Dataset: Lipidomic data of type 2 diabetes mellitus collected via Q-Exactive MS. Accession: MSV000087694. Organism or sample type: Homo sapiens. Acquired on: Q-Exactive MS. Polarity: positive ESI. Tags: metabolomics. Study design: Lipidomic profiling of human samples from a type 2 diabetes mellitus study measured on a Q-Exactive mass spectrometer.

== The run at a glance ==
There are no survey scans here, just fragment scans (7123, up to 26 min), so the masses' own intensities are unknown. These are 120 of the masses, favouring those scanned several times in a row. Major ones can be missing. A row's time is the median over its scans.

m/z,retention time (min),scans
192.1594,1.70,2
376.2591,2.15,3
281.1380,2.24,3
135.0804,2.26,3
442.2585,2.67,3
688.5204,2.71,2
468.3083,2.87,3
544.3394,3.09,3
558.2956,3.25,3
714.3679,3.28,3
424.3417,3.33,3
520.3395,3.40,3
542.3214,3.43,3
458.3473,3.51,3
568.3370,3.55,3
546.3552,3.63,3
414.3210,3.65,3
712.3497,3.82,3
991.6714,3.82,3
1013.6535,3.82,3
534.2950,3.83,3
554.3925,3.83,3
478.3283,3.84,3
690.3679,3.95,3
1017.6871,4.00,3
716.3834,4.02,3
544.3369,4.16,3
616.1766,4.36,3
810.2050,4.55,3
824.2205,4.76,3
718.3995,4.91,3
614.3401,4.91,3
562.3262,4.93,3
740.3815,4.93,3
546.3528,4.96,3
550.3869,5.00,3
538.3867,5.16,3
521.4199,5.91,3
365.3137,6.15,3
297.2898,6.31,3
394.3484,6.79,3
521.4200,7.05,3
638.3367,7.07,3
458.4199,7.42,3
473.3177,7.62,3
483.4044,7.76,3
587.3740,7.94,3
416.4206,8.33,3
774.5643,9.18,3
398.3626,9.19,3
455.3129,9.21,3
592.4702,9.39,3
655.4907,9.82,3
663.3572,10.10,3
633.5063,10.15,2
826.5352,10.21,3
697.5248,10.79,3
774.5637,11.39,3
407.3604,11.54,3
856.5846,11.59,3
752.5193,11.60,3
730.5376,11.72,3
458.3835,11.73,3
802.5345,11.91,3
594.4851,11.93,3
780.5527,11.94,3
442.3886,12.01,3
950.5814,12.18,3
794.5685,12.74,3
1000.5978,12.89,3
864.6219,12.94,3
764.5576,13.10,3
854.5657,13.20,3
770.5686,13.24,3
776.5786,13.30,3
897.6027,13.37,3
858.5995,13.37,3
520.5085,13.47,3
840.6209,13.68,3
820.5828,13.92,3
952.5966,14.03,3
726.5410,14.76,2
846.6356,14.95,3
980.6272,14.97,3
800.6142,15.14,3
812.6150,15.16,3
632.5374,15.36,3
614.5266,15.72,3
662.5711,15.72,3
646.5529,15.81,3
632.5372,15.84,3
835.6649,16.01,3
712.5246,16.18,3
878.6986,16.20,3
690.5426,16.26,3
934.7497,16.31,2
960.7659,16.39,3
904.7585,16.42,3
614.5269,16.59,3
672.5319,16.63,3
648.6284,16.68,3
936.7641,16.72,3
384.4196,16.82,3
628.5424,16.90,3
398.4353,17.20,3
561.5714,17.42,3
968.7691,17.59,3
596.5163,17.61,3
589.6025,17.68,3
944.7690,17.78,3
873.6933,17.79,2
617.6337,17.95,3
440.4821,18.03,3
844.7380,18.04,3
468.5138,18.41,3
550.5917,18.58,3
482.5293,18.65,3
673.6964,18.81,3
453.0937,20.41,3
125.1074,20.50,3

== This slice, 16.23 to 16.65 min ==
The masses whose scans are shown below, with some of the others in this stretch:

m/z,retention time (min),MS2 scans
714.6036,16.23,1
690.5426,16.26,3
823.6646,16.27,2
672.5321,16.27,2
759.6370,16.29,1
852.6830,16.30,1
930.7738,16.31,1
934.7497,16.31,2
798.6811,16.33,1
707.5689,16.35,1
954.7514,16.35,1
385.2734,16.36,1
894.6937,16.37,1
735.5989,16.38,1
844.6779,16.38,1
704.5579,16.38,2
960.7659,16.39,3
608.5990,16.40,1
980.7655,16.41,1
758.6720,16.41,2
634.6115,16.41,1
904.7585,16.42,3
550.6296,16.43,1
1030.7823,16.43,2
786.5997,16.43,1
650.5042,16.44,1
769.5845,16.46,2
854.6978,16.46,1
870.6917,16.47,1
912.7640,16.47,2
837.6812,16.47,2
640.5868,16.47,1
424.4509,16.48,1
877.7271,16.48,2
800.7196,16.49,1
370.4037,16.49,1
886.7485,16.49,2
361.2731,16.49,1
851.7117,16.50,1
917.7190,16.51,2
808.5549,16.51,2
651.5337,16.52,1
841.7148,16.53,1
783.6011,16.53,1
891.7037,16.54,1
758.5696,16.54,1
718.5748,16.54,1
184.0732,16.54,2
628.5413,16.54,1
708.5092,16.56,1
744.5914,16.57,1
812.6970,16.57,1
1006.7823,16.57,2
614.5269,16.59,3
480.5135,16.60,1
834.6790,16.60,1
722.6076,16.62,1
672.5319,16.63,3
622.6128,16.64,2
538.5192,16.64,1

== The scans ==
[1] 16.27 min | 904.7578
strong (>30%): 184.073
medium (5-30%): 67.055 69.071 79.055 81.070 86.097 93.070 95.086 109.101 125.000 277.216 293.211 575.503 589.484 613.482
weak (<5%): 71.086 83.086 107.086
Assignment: By mass alone: 109.101 C8H13+, 95.086 C7H11+, 93.070 C7H9+, 86.097 C5H12N+, 81.070 C6H9+, 79.055 C6H7+, 69.071 C5H9+, 67.055 C5H7+.

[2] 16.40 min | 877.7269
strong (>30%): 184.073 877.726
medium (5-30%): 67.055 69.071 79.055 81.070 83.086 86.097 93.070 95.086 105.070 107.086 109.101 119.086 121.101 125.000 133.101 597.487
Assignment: By mass alone: 133.101 C10H13+, 121.101 C9H13+, 119.086 C9H11+, 109.101 C8H13+, 107.086 C8H11+, 105.070 C8H9+, 95.086 C7H11+, 93.070 C7H9+, 86.097 C5H12N+, 83.086 C6H11+, 81.070 C6H9+, 79.055 C6H7+, 69.071 C5H9+, 67.055 C5H7+.

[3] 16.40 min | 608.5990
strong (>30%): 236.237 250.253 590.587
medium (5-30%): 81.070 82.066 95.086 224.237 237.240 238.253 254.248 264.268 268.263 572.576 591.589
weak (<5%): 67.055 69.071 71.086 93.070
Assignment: C39H78NO3+; most likely C39H77NO3 as [M+H]+. No structure assigned. Confidence 0.94. Class: Sphingolipids.
Peak assignments:
590.587 C39H76NO2+ (loss of H2O)
572.576 C39H74NO+ (loss of 2 H2O)
254.248 C16H32NO+
250.253 C17H32N+
238.253 C16H32N+
236.237 C16H30N+
224.237 C15H30N+
95.086 C7H11+
93.070 C7H9+
82.066 C5H8N+
81.070 C6H9+
71.086 C5H11+
67.055 C5H7+

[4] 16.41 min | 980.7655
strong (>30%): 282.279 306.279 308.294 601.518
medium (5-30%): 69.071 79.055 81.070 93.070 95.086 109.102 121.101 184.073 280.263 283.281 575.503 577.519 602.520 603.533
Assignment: By mass alone: 121.101 C9H13+, 109.102 C8H13+, 95.086 C7H11+, 93.070 C7H9+, 81.070 C6H9+, 79.055 C6H7+, 69.071 C5H9+.

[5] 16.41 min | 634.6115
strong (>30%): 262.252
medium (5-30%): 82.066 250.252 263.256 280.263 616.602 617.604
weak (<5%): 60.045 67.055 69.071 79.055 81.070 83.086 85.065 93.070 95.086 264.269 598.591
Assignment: Ion formula C41H80NO3+; adduct and structure open.

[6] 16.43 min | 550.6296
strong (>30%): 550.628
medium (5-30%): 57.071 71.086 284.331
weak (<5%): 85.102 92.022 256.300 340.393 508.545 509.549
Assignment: Ion formula C38H80N+; adduct and structure open.

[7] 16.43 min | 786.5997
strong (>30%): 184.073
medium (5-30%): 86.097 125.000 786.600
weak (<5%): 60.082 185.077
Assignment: [M+H]+ of PC 36:2, C44H84NO8P (rule-based lipid annotation).
Peak assignments:
786.600 C44H85NO8P+ (precursor)
184.073 C5H15NO4P+
125.000 C2H6O4P+
86.097 C5H12N+

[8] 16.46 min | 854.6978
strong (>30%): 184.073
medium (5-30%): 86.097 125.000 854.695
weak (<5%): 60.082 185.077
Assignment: [M+H]+ of PC O-42:3, C50H96NO7P (rule-based lipid annotation).
Peak assignments:
854.695 C50H97NO7P+ (precursor)
184.073 C5H15NO4P+
125.000 C2H6O4P+
86.097 C5H12N+

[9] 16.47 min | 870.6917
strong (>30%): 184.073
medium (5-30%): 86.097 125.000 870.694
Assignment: Fragments are those of a phosphatidylcholine. Mass fits PC 42:2, C50H96NO8P, as [M+H]+.
Peak assignments:
870.694 C50H97NO8P+ (precursor)
184.073 C5H15NO4P+
125.000 C2H6O4P+
86.097 C5H12N+

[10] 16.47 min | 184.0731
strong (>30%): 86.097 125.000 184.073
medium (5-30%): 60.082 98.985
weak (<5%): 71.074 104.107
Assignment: Ion formula C5H15NO4P+; adduct and structure open. May be an in-source fragment. Confidence 1.00.
Peak assignments:
184.073 C5H15NO4P+ (precursor)
125.000 C2H6O4P+ (loss of C3H9N)
98.985 H4O4P+ (loss of C5H11N)
86.097 C5H12N+ (loss of H3PO4)
60.082 C3H10N+

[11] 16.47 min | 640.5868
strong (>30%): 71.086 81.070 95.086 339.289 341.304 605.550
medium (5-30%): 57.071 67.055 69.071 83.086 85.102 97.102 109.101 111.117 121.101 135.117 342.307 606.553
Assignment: [M+NH4]+ of DG 18:0_18:1, C39H74O5 (rule-based lipid annotation).
Peak assignments:
135.117 C10H15+
121.101 C9H13+
111.117 C8H15+
109.101 C8H13+
97.102 C7H13+
95.086 C7H11+
85.102 C6H13+
83.086 C6H11+
81.070 C6H9+
71.086 C5H11+
69.071 C5H9+
67.055 C5H7+
57.071 C4H9+

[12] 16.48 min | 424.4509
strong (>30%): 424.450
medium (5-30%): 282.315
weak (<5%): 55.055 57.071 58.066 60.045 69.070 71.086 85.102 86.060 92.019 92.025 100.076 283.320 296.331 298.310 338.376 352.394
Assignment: Ion formula C28H58NO+; adduct and structure open.

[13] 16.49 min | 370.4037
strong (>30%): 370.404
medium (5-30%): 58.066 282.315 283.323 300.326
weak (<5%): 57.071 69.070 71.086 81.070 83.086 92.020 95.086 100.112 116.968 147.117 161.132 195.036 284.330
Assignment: Ion formula C24H52NO+; adduct and structure open.

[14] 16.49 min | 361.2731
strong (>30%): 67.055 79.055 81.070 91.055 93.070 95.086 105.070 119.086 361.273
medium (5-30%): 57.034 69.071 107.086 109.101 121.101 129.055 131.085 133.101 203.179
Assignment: Ion formula C23H37O3+; adduct and structure open. Confidence 1.00.
Peak assignments:
361.273 C23H37O3+ (precursor)
133.101 C10H13+
131.085 C10H11+
129.055 C6H9O3+
121.101 C9H13+
119.086 C9H11+
109.101 C8H13+
107.086 C8H11+
105.070 C8H9+
95.086 C7H11+
93.070 C7H9+
91.055 C7H7+
81.070 C6H9+
79.055 C6H7+
69.071 C5H9+
67.055 C5H7+
57.034 C3H5O+

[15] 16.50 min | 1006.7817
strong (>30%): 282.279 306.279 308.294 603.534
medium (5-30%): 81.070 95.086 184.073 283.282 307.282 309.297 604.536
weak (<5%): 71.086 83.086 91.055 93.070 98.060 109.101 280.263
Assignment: Tentative composition C59H109NO9P+.

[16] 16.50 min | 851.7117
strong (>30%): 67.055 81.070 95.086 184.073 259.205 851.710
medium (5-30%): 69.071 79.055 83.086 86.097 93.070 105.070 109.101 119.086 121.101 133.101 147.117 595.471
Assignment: By mass alone: 133.101 C10H13+, 121.101 C9H13+, 119.086 C9H11+, 109.101 C8H13+, 105.070 C8H9+, 95.086 C7H11+, 93.070 C7H9+, 86.097 C5H12N+, 83.086 C6H11+, 81.070 C6H9+, 79.055 C6H7+, 69.071 C5H9+, 67.055 C5H7+.

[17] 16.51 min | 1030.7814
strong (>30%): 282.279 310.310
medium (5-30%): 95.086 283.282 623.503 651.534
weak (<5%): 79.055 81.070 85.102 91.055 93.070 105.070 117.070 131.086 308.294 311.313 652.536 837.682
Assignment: Tentative composition C61H109NO9P+. This scan alone may not settle the call.

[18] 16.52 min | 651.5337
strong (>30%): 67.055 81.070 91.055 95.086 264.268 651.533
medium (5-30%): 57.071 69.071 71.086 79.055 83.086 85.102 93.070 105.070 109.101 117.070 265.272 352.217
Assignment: Tentative composition C43H71O4+. This scan alone may not settle the call. Confidence 0.89.
Peak assignments:
651.533 C43H71O4+ (precursor)
117.070 C9H9+
109.101 C8H13+
105.070 C8H9+
95.086 C7H11+
93.070 C7H9+
91.055 C7H7+
85.102 C6H13+
83.086 C6H11+
81.070 C6H9+
79.055 C6H7+
71.086 C5H11+
69.071 C5H9+
67.055 C5H7+
57.071 C4H9+

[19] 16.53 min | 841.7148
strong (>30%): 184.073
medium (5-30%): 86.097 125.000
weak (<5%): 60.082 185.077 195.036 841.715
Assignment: sphingomyelin; SM 44:2;O2; C49H97N2O6P; [M+H]+.
Peak assignments:
841.715 C49H98N2O6P+ (precursor)
184.073 C5H15NO4P+
125.000 C2H6O4P+
86.097 C5H12N+

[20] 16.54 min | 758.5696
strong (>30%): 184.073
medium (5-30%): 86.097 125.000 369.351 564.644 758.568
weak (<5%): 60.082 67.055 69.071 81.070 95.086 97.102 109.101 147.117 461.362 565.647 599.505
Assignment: [M+H]+ of PC 34:2, C42H80NO8P (rule-based lipid annotation).
Peak assignments:
758.568 C42H81NO8P+ (precursor)
369.351 C27H45+
184.073 C5H15NO4P+
125.000 C2H6O4P+
86.097 C5H12N+
81.070 C6H9+

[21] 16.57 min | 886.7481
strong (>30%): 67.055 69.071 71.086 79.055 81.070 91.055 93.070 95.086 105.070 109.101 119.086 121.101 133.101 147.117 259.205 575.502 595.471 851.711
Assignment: Tentative composition C55H100NO7+.
Peak assignments:
147.117 C11H15+
133.101 C10H13+
121.101 C9H13+
119.086 C9H11+
109.101 C8H13+
105.070 C8H9+
95.086 C7H11+
93.070 C7H9+
91.055 C7H7+
81.070 C6H9+
79.055 C6H7+
71.086 C5H11+
69.071 C5H9+
67.055 C5H7+

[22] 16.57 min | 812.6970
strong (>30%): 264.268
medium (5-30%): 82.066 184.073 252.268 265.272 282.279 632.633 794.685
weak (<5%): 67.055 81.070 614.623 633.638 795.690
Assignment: Level 3: HexCer 18:1;O2/24:0 | C48H93NO8 | [M+H]+.
Peak assignments:
632.633 C42H82NO2+
614.623 C42H80NO+
282.279 C18H36NO+
82.066 C5H8N+

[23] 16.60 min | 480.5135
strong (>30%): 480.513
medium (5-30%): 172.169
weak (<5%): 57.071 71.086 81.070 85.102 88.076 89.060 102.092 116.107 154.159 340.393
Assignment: C32H66NO+; most likely C32H65NO as [M+H]+. No structure assigned. Confidence 0.91.
Chance of each structure for C32H65NO [M+H]+:
CCCCCCCCCCCCCCCCCCCCCCN(C)C(=O)CCCCCCCC (in silico): 0.15
none of these: 0.85
Peak assignments:
480.513 C32H66NO+ (precursor)
172.169 C10H22NO+
154.159 C10H20N+
116.107 C6H14NO+
102.092 C5H12NO+
88.076 C4H10NO+
85.102 C6H13+
81.070 C6H9+
71.086 C5H11+
57.071 C4H9+

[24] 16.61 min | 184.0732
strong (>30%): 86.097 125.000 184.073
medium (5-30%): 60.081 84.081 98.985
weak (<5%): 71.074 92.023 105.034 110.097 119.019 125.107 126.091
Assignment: Ion formula C5H15NO4P+; adduct and structure open. Confidence 1.00.
Peak assignments:
184.073 C5H15NO4P+ (precursor)
125.000 C2H6O4P+ (loss of C3H9N)
98.985 H4O4P+ (loss of C5H11N)
86.097 C5H12N+ (loss of H3PO4)
84.081 C5H10N+
60.081 C3H10N+

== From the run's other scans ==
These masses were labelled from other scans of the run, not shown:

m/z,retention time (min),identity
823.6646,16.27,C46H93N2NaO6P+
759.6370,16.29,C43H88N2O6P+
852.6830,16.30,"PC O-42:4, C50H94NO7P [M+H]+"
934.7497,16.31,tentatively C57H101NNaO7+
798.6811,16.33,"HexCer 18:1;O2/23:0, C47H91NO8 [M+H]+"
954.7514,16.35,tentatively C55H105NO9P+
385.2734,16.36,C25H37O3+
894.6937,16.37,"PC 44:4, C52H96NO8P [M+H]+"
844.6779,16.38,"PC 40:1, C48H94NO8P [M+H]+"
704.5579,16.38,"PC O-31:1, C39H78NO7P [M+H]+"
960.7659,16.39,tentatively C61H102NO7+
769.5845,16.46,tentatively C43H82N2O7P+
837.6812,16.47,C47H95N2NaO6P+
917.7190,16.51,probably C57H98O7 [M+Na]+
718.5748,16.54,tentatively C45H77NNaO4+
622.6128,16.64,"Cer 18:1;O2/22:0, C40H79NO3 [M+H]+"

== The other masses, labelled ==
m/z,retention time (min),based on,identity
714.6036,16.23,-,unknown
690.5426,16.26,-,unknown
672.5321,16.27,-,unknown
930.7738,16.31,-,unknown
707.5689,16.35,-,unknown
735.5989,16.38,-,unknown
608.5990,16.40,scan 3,probably C39H77NO3 [M+H]+
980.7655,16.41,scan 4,unknown
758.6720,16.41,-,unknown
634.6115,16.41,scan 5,probably C41H80NO3+
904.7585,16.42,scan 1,unknown
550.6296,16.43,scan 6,probably C38H80N+
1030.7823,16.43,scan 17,tentatively C61H109NO9P+
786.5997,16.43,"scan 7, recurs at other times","PC 36:2, C44H84NO8P [M+H]+ (perhaps background, or a peak's tail)"
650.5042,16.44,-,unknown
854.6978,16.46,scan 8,"PC O-42:3, C50H96NO7P [M+H]+"
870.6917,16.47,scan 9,"PC 42:2, C50H96NO8P [M+H]+"
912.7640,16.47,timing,probably [M+NH4]+ of the molecule that gives 917.7190 (C57H98O7)
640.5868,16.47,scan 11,"DG 18:0_18:1, C39H74O5 [M+NH4]+"
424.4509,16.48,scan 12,probably C28H58NO+
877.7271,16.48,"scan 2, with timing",probably [M+H-H2O]+ of the molecule that gives 917.7190 (C57H98O7)
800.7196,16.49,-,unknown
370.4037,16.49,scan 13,probably C24H52NO+
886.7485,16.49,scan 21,tentatively C55H100NO7+
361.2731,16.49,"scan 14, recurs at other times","C23H37O3+ (perhaps background, or a peak's tail)"
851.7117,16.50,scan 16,unknown
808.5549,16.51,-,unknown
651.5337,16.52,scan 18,tentatively C43H71O4+
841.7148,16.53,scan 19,"SM 44:2;O2, C49H97N2O6P [M+H]+"
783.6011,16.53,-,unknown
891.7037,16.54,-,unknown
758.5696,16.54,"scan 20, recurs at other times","PC 34:2, C42H80NO8P [M+H]+ (perhaps background, or a peak's tail)"
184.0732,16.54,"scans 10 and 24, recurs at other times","C5H15NO4P+ (perhaps background, or a peak's tail)"
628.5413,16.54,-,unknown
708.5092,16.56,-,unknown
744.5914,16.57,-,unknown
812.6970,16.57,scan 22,"HexCer 18:1;O2/24:0, C48H93NO8 [M+H]+"
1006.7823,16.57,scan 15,tentatively C59H109NO9P+
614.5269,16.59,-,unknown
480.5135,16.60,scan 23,probably C32H65NO [M+H]+
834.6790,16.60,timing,probably [M+Na]+ of the molecule that gives 812.6970 (HexCer 18:1;O2/24:0)
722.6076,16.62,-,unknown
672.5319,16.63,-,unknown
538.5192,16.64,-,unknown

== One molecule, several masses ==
- At 16.51 min, 3 masses probably come from one molecule, C57H98O7: 917.7190 [M+Na]+, 912.7640 [M+NH4]+ and 877.7271 [M+H-H2O]+.
- At 16.57 min, 2 masses probably come from one molecule, HexCer 18:1;O2/24:0 (C48H93NO8): 812.6970 [M+H]+ and 834.6790 [M+Na]+.